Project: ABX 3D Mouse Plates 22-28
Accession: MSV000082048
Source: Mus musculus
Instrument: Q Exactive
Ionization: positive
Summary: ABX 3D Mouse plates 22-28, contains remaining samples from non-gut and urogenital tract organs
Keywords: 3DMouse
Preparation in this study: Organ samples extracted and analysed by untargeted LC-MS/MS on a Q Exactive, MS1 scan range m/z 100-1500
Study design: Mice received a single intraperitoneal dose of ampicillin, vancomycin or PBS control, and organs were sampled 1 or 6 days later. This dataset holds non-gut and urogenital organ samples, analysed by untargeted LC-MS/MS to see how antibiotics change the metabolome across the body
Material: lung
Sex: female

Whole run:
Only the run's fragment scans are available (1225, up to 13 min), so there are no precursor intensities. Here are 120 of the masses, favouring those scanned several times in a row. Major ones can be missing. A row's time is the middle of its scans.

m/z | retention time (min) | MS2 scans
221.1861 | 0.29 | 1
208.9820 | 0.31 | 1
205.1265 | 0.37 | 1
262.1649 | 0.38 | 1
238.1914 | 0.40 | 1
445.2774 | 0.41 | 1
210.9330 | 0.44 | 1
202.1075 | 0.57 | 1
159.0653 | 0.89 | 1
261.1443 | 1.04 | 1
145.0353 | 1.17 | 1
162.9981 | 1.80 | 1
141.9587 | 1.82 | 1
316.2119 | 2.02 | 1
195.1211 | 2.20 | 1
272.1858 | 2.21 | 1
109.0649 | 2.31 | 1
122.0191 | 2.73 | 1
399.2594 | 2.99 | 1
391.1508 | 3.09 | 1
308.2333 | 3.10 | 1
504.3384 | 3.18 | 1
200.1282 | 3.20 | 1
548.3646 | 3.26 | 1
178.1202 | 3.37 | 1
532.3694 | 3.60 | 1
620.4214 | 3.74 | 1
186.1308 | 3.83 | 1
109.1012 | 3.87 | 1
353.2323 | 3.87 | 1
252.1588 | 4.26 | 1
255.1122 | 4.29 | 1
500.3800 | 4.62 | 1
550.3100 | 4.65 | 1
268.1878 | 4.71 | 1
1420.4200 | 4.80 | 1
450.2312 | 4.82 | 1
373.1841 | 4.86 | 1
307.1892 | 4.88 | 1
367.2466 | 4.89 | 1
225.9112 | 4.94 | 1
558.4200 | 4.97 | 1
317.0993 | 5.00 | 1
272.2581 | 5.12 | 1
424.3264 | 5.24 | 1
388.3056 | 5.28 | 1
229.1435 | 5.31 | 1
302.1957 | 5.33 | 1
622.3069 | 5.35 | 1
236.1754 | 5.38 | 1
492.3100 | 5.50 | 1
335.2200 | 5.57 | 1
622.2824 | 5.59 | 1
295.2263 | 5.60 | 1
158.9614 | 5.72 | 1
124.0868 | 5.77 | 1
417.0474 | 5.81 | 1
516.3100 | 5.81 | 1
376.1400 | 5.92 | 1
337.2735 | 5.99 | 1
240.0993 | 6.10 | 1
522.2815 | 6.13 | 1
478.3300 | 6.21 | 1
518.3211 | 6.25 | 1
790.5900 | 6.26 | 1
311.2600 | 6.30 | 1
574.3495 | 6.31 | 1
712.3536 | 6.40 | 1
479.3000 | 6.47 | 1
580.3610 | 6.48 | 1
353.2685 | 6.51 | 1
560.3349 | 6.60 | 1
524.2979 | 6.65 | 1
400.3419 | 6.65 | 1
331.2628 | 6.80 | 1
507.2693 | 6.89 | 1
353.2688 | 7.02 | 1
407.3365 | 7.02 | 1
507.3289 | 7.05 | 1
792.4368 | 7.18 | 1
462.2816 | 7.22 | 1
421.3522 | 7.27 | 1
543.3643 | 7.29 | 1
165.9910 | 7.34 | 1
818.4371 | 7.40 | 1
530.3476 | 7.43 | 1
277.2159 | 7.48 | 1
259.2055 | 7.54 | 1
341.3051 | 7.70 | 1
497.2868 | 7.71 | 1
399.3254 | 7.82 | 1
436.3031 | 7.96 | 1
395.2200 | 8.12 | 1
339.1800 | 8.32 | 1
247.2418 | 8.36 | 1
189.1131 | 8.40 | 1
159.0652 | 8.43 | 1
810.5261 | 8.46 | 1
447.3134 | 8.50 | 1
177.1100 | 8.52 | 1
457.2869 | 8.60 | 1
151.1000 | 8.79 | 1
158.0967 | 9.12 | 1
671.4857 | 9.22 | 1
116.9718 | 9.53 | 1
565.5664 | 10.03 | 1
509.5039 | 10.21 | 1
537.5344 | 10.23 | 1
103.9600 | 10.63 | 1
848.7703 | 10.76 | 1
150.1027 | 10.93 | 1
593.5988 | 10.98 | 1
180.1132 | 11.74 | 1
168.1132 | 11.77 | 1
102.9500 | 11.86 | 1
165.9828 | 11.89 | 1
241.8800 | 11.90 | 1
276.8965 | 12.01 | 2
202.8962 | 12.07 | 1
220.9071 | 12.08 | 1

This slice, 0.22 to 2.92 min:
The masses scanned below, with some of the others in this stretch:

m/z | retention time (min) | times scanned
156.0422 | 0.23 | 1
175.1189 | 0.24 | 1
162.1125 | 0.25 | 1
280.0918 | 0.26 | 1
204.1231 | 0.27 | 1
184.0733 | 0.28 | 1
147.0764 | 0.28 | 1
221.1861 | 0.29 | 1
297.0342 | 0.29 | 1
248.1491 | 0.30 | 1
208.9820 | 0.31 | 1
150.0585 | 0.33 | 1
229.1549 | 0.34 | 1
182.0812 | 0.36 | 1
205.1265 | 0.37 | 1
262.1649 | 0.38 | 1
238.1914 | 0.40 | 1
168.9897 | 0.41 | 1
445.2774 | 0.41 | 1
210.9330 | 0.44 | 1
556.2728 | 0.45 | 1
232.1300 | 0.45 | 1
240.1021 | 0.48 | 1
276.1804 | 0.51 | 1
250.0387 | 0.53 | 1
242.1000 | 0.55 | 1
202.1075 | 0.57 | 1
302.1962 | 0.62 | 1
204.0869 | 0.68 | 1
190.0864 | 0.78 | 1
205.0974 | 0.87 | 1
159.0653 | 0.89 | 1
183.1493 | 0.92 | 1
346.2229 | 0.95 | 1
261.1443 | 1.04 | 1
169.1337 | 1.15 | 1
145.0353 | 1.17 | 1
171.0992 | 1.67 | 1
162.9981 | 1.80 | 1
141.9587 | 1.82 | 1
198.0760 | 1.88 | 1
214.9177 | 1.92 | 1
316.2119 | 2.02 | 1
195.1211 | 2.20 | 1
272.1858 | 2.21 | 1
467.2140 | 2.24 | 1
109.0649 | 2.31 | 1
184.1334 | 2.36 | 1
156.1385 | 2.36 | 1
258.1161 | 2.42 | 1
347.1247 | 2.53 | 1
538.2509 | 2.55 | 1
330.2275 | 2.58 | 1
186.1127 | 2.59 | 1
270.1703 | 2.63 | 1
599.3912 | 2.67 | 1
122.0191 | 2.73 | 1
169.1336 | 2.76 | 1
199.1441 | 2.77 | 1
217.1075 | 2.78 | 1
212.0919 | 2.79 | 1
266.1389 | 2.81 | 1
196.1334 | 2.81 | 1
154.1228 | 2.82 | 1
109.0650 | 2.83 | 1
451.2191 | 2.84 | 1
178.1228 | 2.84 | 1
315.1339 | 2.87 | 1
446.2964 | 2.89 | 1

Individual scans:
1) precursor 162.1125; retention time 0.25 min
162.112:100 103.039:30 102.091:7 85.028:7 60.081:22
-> Ion formula C7H16NO3+; adduct and structure open. Estimated probability 1.00.
Peak formulas, by exact mass: 60.081 C3H10N+; 85.028 C4H5O2+; 102.091 C5H12NO+ loss of C2H4O2; 103.039 C4H7O3+ loss of C3H9N; 162.112 precursor

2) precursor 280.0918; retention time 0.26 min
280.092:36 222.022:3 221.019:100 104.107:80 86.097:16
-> Best structure, with high confidence: Glycero-3-phosphocholine, C[N+](C)(C)CCOP(=O)([O-])OCC(O)CO (C8H20NO6P, [M+Na]+). Estimated probability 0.98. Class: Glycerophospholipids.
Structure candidates for C8H20NO6P [M+Na]+, most likely first: Glycero-3-phosphocholine, C[N+](C)(C)CCOP(=O)([O-])OCC(O)CO (98%); something else (2%)
Peak formulas, by exact mass: 86.097 C5H12N+; 104.107 C5H14NO+ choline; 221.019 C5H11NaO6P+ (piece *CCOP(=O)([O-])OCC(O)CO); 280.092 precursor

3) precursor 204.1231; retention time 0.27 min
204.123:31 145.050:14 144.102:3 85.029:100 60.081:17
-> Ion formula C9H18NO4+; adduct and structure open. Estimated probability 1.00. Class: Carboxylic acids and derivatives.
Peak formulas, by exact mass: 60.081 C3H10N+; 85.029 C4H5O2+; 145.050 C6H9O4+ loss of C3H9N; 204.123 precursor

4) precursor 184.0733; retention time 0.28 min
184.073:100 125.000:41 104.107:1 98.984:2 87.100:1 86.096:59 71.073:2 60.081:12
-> Putatively Phosphocholine (C5H15NO4P, [M]+): C[N+](C)(C)CCOP(=O)(O)O Stereochemistry is not determined.
Peak formulas, by exact mass: 60.081 C3H10N+ protonated trimethylamine; 86.096 C5H12N+ loss of H3PO4; 98.984 H4O4P+ loss of C5H11N; 104.107 C5H14NO+ choline; 125.000 C2H6O4P+ loss of C3H9N; 184.073 precursor

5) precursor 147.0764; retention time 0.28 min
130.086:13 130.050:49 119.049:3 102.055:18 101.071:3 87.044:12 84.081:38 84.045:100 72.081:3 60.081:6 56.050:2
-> Glutamine, C5H10N2O3, [M+H]+, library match (level 2). SMILES N=C(O)CCC(N)C(=O)O.
Peak formulas, by exact mass: 56.050 C3H6N+ loss of C2H5NO3; 84.045 C4H6NO+ loss of CH5NO2; 101.071 C4H9N2O+ loss of CH2O2; 102.055 C4H8NO2+ loss of CH3NO; 130.050 C5H8NO3+ loss of NH3

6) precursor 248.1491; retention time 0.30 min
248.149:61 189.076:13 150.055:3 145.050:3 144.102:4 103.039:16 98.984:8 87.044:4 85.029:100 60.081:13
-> Lipid CAR 4:0;O (C11H21NO5, [M+H]+), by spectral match. Belongs to acylcarnitine.
Peak formulas, by exact mass: 60.081 C3H10N+; 85.029 C4H5O2+; 103.039 C4H7O3+; 144.102 C7H14NO2+; 189.076 C8H13O5+ loss of C3H9N; 248.149 precursor

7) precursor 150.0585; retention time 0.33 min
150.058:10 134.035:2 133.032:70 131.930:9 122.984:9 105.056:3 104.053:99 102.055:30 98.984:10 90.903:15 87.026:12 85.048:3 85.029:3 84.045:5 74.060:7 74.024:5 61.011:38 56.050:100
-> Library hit: Methionine; C5H11NO2S; [M+H]+; CSCCC(N)C(=O)O. Compound class: Organic acids and derivatives > Carboxylic acids and derivatives.
Peak formulas, by exact mass: 56.050 C3H6N+ loss of C2H6O2S; 61.011 C2H5S+ loss of C3H7NO2; 74.024 C2H4NO2+ loss of C3H8S; 74.060 C3H8NO+ loss of C2H4OS; 84.045 C4H6NO+; 85.029 C4H5O2+; 87.026 C4H7S+ loss of CH5NO2; 102.055 C4H8NO2+ loss of CH4S; 104.053 C4H10NS+ loss of CH2O2; 133.032 C5H9O2S+ loss of NH3; 150.058 precursor

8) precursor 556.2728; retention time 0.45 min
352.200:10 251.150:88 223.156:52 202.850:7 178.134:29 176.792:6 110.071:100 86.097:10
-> C23H38N7O9+; most likely C23H37N7O9 as [M+H]+. No structure assigned. Estimated probability 0.97. Class: Polypeptides.
Peak formulas, by exact mass: 86.097 C5H12N+; 110.071 C5H8N3+; 178.134 C10H16N3+; 223.156 C11H19N4O+

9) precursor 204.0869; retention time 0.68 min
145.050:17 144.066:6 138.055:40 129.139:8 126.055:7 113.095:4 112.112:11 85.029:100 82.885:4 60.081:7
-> Ion formula C8H14NO5+; adduct and structure open. Estimated probability 0.99.
Peak formulas, by exact mass: 60.081 C3H10N+; 85.029 C4H5O2+; 126.055 C6H8NO2+ loss of C2H6O3; 138.055 C7H8NO2+; 144.066 C6H10NO3+ loss of C2H4O2; 145.050 C6H9O4+ loss of C2H5NO

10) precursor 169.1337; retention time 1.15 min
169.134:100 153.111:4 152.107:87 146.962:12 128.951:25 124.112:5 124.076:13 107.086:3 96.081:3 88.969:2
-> Ion formula C9H17N2O+; adduct and structure open. Estimated probability 0.98.
Peak formulas, by exact mass: 124.076 C7H10NO+ loss of C2H7N; 124.112 C8H14N+ loss of CH3NO; 152.107 C9H14NO+ loss of NH3; 169.134 precursor

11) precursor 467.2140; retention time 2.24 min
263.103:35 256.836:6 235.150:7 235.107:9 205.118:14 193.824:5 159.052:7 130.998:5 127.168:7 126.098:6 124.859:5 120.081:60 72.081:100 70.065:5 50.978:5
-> C21H31N4O8+; most likely C21H30N4O8 as [M+H]+. No structure assigned. Estimated probability 0.96. Class: Polypeptides.
Structure candidates for C21H30N4O8 [M+H]+, most likely first: CC(C)C(NC(=O)C(CC(=O)O)NC(=O)C(N)Cc1ccccc1)C(=O)NC(CO)C(=O)O (in silico) (15%); CC(C)C(NC(=O)C(Cc1ccccc1)NC(=O)C(N)CC(=O)O)C(=O)NC(CO)C(=O)O (in silico) (5%); something else (80%)
Peak formulas, by exact mass: 70.065 C4H8N+; 72.081 C4H10N+; 120.081 C8H10N+; 130.998 C4H3O5+; 159.052 C4H7N4O3+; 205.118 C8H17N2O4+; 235.107 C12H15N2O3+; 263.103 C13H15N2O4+

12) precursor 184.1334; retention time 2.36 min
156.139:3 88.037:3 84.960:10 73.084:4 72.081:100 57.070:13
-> Ion formula C10H18NO2+; adduct and structure open. Estimated probability 1.00.
Peak formulas, by exact mass: 57.070 C4H9+; 72.081 C4H10N+

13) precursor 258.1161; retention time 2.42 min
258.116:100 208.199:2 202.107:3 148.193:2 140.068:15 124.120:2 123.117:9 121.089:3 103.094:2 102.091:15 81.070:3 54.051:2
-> Tentative composition C12H20NO3S+. This ion alone may not settle the call. Estimated probability 0.75.
Peak formulas, by exact mass: 81.070 C6H9+; 102.091 C5H12NO+; 121.089 C8H11N+•; 123.117 C9H15+; 258.116 precursor

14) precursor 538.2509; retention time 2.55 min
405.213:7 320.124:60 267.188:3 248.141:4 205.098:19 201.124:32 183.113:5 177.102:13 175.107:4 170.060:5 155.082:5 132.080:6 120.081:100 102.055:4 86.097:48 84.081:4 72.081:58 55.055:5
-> C24H36N5O9+; most likely C24H35N5O9 as [M+H]+. No structure assigned. Estimated probability 0.97. Class: Polypeptides.
Peak formulas, by exact mass: 55.055 C4H7+; 72.081 C4H10N+; 84.081 C5H10N+; 86.097 C5H12N+; 120.081 C8H10N+; 132.080 C9H10N+; 155.082 C7H11N2O2+; 170.060 C11H8NO+; 175.107 C7H15N2O3+; 177.102 C10H13N2O+; 183.113 C9H15N2O2+; 201.124 C9H17N2O3+; 205.098 C11H13N2O2+; 320.124 C15H18N3O5+

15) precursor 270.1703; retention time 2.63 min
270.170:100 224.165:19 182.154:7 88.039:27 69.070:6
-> Ion formula C14H24NO4+; adduct and structure open. Estimated probability 0.99.
Structure candidates for C14H23NO4 [M+H]+, most likely first: CC(C)=CCCC(C)=CCNC(CC(=O)O)C(=O)O (25%); CCCCCC=CC=CCNC(CC(=O)O)C(=O)O (15%); CC1C(N(CC(=O)O)CC(=O)O)CC2CC1C2(C)C (4%); something else (56%)
Peak formulas, by exact mass: 69.070 C5H9+; 88.039 C3H6NO2+; 182.154 C11H20NO+ loss of C3H4O3; 224.165 C13H22NO2+ loss of CH2O2; 270.170 precursor

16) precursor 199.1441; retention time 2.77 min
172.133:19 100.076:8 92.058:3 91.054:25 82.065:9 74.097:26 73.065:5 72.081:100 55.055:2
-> Ion formula C10H19N2O2+; adduct and structure open. Estimated probability 0.92.
Peak formulas, by exact mass: 72.081 C4H10N+; 73.065 C4H9O+; 74.097 C4H12N+; 82.065 C5H8N+; 91.054 C7H7+; 100.076 C5H10NO+ loss of C5H9NO; 172.133 C9H18NO2+ loss of HCN

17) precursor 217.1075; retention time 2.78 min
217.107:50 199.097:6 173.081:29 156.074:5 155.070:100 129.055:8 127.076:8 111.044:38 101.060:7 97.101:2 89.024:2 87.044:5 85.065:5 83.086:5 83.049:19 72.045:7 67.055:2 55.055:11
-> Tentative composition C10H17O5+. Estimated probability 0.85.
Peak formulas, by exact mass: 55.055 C4H7+; 83.049 C5H7O+; 83.086 C6H11+; 85.065 C5H9O+; 87.044 C4H7O2+; 101.060 C5H9O2+; 111.044 C6H7O2+; 127.076 C7H11O2+ loss of C3H6O3; 129.055 C6H9O3+ loss of C4H8O2; 155.070 C8H11O3+ loss of C2H6O2; 173.081 C8H13O4+ loss of C2H4O; 199.097 C10H15O4+ loss of H2O; 217.107 precursor

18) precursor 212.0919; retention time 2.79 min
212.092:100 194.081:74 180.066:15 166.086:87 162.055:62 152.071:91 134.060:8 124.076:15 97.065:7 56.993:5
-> C10H14NO4+; most likely C10H13NO4 as [M+H]+. No structure assigned. Estimated probability 0.91.
Peak formulas, by exact mass: 97.065 C6H9O+; 124.076 C7H10NO+ loss of C3H4O3; 134.060 C8H8NO+ loss of C2H6O3; 152.071 C8H10NO2+ loss of C2H4O2; 162.055 C9H8NO2+; 166.086 C9H12NO2+ loss of CH2O2; 180.066 C9H10NO3+ loss of CH4O; 194.081 C10H12NO3+ loss of H2O; 212.092 precursor

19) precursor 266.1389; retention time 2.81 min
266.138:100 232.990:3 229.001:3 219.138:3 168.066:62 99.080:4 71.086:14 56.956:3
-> Tentative composition C14H20NO4+. Estimated probability 0.77.
Peak formulas, by exact mass: 71.086 C5H11+; 99.080 C6H11O+; 168.066 C8H10NO3+ loss of C6H10O; 266.138 precursor

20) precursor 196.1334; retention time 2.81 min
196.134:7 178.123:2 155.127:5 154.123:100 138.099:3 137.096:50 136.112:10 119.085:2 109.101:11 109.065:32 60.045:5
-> Ion formula C11H18NO2+; adduct and structure open. Estimated probability 1.00.
Peak formulas, by exact mass: 60.045 C2H6NO+; 109.065 C7H9O+ loss of C4H9NO; 109.101 C8H13+ loss of C3H5NO2; 136.112 C9H14N+ loss of C2H4O2; 137.096 C9H13O+ loss of C2H5NO; 154.123 C9H16NO+ loss of C2H2O; 196.134 precursor

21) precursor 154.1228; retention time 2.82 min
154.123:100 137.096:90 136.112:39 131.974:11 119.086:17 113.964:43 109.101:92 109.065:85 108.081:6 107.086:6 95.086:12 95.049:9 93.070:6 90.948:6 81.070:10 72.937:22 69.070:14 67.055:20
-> Ion formula C9H16NO+; adduct and structure open. Estimated probability 0.99.
Peak formulas, by exact mass: 67.055 C5H7+ loss of C4H9NO; 69.070 C5H9+ loss of C4H7NO; 81.070 C6H9+ loss of C3H7NO; 93.070 C7H9+ loss of C2H7NO; 95.049 C6H7O+ loss of C3H9N; 95.086 C7H11+ loss of C2H5NO; 107.086 C8H11+ loss of CH5NO; 108.081 C7H10N+ loss of C2H6O; 109.065 C7H9O+ loss of C2H7N; 109.101 C8H13+ loss of CH3NO; 119.086 C9H11+ loss of H2O + NH3; 136.112 C9H14N+ loss of H2O; 137.096 C9H13O+ loss of NH3; 154.123 precursor

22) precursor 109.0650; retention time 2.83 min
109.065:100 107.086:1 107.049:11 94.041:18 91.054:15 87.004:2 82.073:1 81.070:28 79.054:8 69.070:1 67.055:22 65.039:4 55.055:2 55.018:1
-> Ion formula C7H9O+; adduct and structure open. Estimated probability 1.00.
Peak formulas, by exact mass: 55.055 C4H7+ loss of C3H2O; 65.039 C5H5+ loss of C2H4O; 67.055 C5H7+ loss of C2H2O; 79.054 C6H7+ loss of CH2O; 81.070 C6H9+ loss of CO; 91.054 C7H7+ loss of H2O; 94.041 C6H6O+•; 109.065 precursor

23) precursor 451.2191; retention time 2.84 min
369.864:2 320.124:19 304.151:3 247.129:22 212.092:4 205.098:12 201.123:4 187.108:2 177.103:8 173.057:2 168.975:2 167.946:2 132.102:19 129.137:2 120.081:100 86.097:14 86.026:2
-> C21H31N4O7+; most likely C21H30N4O7 as [M+H]+. No structure assigned. Estimated probability 0.99. Class: Polypeptides.
Structure candidates for C21H30N4O7 [M+H]+, most likely first: CC(C)CC(NC(=O)C(CC(=O)O)NC(=O)CNC(=O)C(N)Cc1ccccc1)C(=O)O (in silico) (7%); CCC(C)C(NC(=O)C(CC(=O)O)NC(=O)CNC(=O)C(N)Cc1ccccc1)C(=O)O (in silico) (3%); something else (90%)
Peak formulas, by exact mass: 86.097 C5H12N+; 120.081 C8H10N+; 132.102 C6H14NO2+; 177.103 C10H13N2O+; 205.098 C11H13N2O2+; 212.092 C10H14NO4+; 247.129 C10H19N2O5+; 320.124 C15H18N3O5+

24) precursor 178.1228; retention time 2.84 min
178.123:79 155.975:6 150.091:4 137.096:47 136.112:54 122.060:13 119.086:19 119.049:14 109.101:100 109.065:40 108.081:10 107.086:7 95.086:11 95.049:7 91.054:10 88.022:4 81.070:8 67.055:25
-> Ion formula C11H16NO+; adduct and structure open. Estimated probability 0.98.
Peak formulas, by exact mass: 67.055 C5H7+; 81.070 C6H9+ loss of C5H7NO; 91.054 C7H7+ loss of C4H9NO; 95.049 C6H7O+ loss of C5H9N; 95.086 C7H11+ loss of C4H5NO; 107.086 C8H11+ loss of C3H5NO; 108.081 C7H10N+ loss of C4H6O; 109.065 C7H9O+ loss of C4H7N; 109.101 C8H13+ loss of C3H3NO; 119.049 C8H7O+ loss of C3H9N; 119.086 C9H11+ loss of C2H5NO; 122.060 C7H8NO+ loss of C4H8; 136.112 C9H14N+ loss of C2H2O; 137.096 C9H13O+ loss of C2H3N; 178.123 precursor

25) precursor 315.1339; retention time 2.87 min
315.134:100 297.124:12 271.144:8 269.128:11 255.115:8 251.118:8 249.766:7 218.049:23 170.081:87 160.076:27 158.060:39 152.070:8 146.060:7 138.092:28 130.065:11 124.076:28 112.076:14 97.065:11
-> C17H19N2O4+; most likely C17H18N2O4 as [M+H]+. No structure assigned. Estimated probability 0.85.
Peak formulas, by exact mass: 97.065 C6H9O+; 112.076 C6H10NO+; 124.076 C7H10NO+; 130.065 C9H8N+; 138.092 C8H12NO+; 146.060 C9H8NO+; 152.070 C8H10NO2+; 158.060 C10H8NO+; 160.076 C10H10NO+; 170.081 C8H12NO3+; 251.118 C16H15N2O+ loss of CH2O2 + H2O; 269.128 C16H17N2O2+ loss of CH2O2; 271.144 C16H19N2O2+ loss of CO2; 297.124 C17H17N2O3+ loss of H2O; 315.134 precursor

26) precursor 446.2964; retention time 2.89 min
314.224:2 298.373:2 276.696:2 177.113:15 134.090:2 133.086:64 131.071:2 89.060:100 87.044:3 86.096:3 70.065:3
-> C19H44NO10+; most likely C19H40O10 as [M+NH4]+. No structure assigned. Estimated probability 0.99. Class: Organooxygen compounds.
Peak formulas, by exact mass: 89.060 C4H9O2+; 133.086 C6H13O3+; 177.113 C8H17O4+

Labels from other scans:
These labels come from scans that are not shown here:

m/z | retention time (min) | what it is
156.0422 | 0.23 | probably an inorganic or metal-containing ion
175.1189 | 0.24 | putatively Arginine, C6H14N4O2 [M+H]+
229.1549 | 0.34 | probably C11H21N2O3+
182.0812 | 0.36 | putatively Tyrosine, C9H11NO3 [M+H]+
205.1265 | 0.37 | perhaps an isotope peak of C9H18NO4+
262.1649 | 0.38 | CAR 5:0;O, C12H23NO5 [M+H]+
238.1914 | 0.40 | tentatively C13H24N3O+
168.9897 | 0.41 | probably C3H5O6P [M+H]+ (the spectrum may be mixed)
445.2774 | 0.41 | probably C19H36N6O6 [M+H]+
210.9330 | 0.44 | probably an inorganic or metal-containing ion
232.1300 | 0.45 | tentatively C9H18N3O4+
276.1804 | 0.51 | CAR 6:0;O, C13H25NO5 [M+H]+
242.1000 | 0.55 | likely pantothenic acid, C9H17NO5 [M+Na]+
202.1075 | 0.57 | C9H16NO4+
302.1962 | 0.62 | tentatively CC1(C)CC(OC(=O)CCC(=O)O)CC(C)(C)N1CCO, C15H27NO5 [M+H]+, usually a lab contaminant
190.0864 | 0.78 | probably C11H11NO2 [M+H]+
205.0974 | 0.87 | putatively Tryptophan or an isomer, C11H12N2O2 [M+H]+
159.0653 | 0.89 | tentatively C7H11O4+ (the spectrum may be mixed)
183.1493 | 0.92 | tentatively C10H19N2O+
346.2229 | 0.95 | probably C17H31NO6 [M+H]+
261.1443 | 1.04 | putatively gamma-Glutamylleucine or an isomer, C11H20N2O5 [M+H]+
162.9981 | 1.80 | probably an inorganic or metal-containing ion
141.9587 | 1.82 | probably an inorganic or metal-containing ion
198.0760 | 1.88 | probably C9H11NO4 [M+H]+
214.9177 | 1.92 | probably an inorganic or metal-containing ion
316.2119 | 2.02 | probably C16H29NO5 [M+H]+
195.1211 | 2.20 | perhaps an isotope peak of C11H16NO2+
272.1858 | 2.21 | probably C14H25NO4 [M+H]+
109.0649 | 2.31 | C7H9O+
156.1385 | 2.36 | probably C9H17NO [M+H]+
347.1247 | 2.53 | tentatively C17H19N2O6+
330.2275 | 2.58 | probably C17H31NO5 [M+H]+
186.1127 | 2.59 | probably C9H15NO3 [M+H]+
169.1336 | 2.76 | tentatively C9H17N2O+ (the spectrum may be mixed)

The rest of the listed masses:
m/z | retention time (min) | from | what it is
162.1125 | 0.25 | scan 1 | C7H16NO3+
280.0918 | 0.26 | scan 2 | Glycero-3-phosphocholine, C8H20NO6P [M+Na]+
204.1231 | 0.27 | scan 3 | C9H18NO4+
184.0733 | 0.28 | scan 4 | putatively Phosphocholine, C5H15NO4P [M]+
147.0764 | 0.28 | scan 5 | putatively Glutamine, C5H10N2O3 [M+H]+
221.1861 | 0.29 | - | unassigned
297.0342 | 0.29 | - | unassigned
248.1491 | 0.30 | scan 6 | putatively CAR 4:0;O, C11H21NO5 [M+H]+
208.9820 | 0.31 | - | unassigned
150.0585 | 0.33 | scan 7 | putatively Methionine, C5H11NO2S [M+H]+
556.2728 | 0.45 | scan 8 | probably C23H37N7O9 [M+H]+
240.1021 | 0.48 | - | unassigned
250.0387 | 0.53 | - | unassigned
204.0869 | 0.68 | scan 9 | C8H14NO5+
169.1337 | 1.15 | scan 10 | C9H17N2O+
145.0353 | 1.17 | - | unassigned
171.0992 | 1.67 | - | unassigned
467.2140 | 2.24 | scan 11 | probably C21H30N4O8 [M+H]+
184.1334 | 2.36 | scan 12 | C10H18NO2+
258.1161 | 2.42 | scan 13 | tentatively C12H20NO3S+
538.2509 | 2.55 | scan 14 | probably C24H35N5O9 [M+H]+
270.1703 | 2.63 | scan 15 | C14H24NO4+
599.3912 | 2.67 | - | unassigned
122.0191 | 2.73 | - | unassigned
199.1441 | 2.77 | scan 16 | C10H19N2O2+
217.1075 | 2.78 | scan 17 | tentatively C10H17O5+
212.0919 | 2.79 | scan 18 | probably C10H13NO4 [M+H]+
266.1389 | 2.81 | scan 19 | tentatively C14H20NO4+
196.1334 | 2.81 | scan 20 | C11H18NO2+
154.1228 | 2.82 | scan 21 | C9H16NO+
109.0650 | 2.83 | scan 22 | C7H9O+
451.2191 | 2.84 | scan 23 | probably C21H30N4O7 [M+H]+
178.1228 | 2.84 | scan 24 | C11H16NO+
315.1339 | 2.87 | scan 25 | probably C17H18N2O4 [M+H]+
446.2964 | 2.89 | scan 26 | probably C19H40O10 [M+NH4]+